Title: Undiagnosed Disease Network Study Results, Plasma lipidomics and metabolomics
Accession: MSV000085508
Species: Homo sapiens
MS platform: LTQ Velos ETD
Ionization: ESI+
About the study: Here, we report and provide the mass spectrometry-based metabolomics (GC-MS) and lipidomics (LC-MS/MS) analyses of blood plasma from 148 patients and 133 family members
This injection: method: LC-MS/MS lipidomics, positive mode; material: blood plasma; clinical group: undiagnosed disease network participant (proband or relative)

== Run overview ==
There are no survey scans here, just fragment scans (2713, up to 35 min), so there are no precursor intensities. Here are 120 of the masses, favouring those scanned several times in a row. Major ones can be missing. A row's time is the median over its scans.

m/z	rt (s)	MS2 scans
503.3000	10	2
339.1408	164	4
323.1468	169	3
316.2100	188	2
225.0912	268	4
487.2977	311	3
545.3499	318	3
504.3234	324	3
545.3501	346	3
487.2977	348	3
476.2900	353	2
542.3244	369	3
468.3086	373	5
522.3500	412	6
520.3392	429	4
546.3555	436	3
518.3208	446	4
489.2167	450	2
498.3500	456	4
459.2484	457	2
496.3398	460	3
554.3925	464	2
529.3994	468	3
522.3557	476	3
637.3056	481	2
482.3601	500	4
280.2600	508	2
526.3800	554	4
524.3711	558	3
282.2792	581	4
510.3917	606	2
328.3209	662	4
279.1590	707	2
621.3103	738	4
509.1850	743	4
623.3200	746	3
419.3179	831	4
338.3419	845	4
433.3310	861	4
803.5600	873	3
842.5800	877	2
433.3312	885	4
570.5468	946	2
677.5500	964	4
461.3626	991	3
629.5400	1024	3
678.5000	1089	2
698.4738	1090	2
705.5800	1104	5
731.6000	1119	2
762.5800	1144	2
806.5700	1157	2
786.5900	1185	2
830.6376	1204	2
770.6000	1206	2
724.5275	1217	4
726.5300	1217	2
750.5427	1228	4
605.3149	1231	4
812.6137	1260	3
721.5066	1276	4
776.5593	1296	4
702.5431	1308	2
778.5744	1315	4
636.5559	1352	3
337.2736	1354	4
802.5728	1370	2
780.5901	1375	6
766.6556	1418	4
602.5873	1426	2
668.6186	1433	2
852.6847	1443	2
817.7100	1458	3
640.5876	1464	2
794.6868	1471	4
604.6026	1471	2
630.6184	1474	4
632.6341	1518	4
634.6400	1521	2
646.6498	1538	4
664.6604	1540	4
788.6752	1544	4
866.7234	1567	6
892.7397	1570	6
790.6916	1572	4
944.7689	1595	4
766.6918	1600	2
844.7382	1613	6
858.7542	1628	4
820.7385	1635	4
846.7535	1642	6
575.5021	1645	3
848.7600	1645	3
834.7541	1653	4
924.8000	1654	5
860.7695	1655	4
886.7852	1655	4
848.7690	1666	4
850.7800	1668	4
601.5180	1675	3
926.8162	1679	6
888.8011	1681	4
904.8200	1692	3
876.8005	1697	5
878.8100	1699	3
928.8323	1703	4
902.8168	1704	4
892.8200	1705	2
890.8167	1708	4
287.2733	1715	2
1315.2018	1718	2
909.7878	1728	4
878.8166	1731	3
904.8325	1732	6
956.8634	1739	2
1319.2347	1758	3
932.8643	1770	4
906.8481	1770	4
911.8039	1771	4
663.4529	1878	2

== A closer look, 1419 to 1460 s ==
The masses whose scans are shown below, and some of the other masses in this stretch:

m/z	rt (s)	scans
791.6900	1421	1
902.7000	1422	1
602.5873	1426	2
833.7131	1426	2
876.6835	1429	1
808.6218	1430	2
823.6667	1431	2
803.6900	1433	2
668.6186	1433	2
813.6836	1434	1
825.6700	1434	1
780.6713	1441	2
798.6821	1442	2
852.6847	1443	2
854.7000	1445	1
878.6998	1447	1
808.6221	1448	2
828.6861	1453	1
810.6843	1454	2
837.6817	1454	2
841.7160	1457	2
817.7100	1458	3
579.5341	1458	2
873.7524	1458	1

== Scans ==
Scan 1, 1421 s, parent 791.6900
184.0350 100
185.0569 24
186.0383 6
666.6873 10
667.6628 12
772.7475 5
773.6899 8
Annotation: Best ion formula, uncertain: C45H94N2O6P+. What was isolated is the M+2 isotope of that ion.

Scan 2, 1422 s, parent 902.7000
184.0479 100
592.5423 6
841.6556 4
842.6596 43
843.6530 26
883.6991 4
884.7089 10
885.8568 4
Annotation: Best ion formula, uncertain: C54H97NO7P+. This scan alone may not settle the call.

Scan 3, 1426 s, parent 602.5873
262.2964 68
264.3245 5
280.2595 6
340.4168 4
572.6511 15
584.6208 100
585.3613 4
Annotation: The ion is C40H76NO2+. This scan alone may not settle the call. Some main peaks are unassigned, so the spectrum may be mixed.

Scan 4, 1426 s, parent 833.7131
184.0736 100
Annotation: Tentatively the lipid PC O-39:1 (C47H94NO7P, [M+NH4]+). This scan alone may not settle the call. (p = 0.65).
Assigned peaks:
184.0736 C5H15NO4P+

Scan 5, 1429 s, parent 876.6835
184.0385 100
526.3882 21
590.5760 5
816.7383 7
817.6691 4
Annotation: Ion C52H95NO7P+, likely [M+H]+ of C52H94NO7P; structure open. This scan alone may not settle the call. (p = 0.75).
Assigned peaks:
184.0385 C11H6NO2+

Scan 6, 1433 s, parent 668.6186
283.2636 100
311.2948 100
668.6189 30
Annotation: Best ion formula, uncertain: C41H82NO5+.
Assigned peaks:
283.2636 C18H35O2+
311.2948 C20H39O2+
668.6189 precursor

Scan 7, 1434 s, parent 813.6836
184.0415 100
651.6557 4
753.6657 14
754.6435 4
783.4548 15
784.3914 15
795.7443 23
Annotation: Best ion formula, uncertain: C47H94N2O6P+. This scan alone may not settle the call. Some main peaks are unassigned, so the spectrum may be mixed.

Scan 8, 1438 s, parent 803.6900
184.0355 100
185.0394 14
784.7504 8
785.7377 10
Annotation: Best ion formula, uncertain: C46H94N2O6P+. What was isolated is the M+2 isotope of that ion.

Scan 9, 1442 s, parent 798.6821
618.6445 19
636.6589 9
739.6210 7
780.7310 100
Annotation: The ion is C47H92NO8+. This scan alone may not settle the call. Some main peaks are unassigned, so the spectrum may be mixed.

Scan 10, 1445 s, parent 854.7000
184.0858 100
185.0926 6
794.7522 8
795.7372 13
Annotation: Best ion formula, uncertain: C50H97NO7P+. This scan alone may not settle the call. (p = 0.79)

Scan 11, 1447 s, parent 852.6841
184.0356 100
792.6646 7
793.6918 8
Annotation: Best ion formula, uncertain: C50H95NO7P+.

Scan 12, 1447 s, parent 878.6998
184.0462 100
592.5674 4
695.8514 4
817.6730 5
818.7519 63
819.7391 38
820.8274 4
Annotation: Best ion formula, uncertain: C52H97NO7P+. This scan alone may not settle the call.

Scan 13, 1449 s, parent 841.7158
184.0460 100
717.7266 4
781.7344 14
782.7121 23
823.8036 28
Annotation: The ion is C49H98N2O6P+. This scan alone may not settle the call. Some main peaks are unassigned, so the spectrum may be mixed.

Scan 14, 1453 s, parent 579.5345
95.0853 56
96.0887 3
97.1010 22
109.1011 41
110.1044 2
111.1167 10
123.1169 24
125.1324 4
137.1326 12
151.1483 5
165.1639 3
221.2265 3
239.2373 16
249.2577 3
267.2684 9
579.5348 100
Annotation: Best ion formula, uncertain: C37H71O4+.
Assigned peaks:
95.0853 C7H11+
97.1010 C7H13+
109.1011 C8H13+
111.1167 C8H15+
123.1169 C9H15+
125.1324 C9H17+
137.1326 C10H17+
151.1483 C11H19+
165.1639 C12H21+
221.2265 C16H29+
239.2373 C16H31O+
249.2577 C18H33+
267.2684 C18H35O+
579.5348 precursor

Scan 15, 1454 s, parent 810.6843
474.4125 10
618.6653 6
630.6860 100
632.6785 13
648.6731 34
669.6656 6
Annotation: Best ion formula, uncertain: C48H92NO8+. This scan alone may not settle the call.

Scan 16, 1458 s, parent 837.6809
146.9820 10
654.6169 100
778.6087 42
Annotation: Likely the lipid SM 42:1;O2 (C47H95N2O6P, [M+Na]+). (p = 0.83).
Assigned peaks:
146.9820 C2H5NaO4P+
778.6087 C44H86NNaO6P+ loss of C3H9N

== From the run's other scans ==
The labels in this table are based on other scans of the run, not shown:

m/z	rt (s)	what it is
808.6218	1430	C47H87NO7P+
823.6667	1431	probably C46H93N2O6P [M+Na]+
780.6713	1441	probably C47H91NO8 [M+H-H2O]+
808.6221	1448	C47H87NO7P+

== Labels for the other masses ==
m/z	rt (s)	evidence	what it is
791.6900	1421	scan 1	perhaps an isotope peak of C45H94N2O6P+
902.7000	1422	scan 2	tentatively C54H97NO7P+
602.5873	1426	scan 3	probably C40H76NO2+ (the spectrum may be mixed)
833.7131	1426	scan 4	tentatively PC O-39:1, C47H94NO7P [M+NH4]+
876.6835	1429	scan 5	probably C52H94NO7P [M+H]+
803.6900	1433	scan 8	perhaps an isotope peak of C46H94N2O6P+
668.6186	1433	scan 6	tentatively C41H82NO5+
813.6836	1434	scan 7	tentatively C47H94N2O6P+ (the spectrum may be mixed)
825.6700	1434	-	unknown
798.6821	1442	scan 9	probably C47H92NO8+ (the spectrum may be mixed)
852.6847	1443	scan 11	tentatively C50H95NO7P+
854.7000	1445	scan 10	tentatively C50H97NO7P+
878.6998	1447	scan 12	tentatively C52H97NO7P+
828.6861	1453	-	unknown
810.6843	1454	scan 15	tentatively C48H92NO8+
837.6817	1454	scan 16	likely SM 42:1;O2, C47H95N2O6P [M+Na]+
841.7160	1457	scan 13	probably C49H98N2O6P+ (the spectrum may be mixed)
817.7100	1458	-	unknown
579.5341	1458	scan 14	tentatively C37H71O4+
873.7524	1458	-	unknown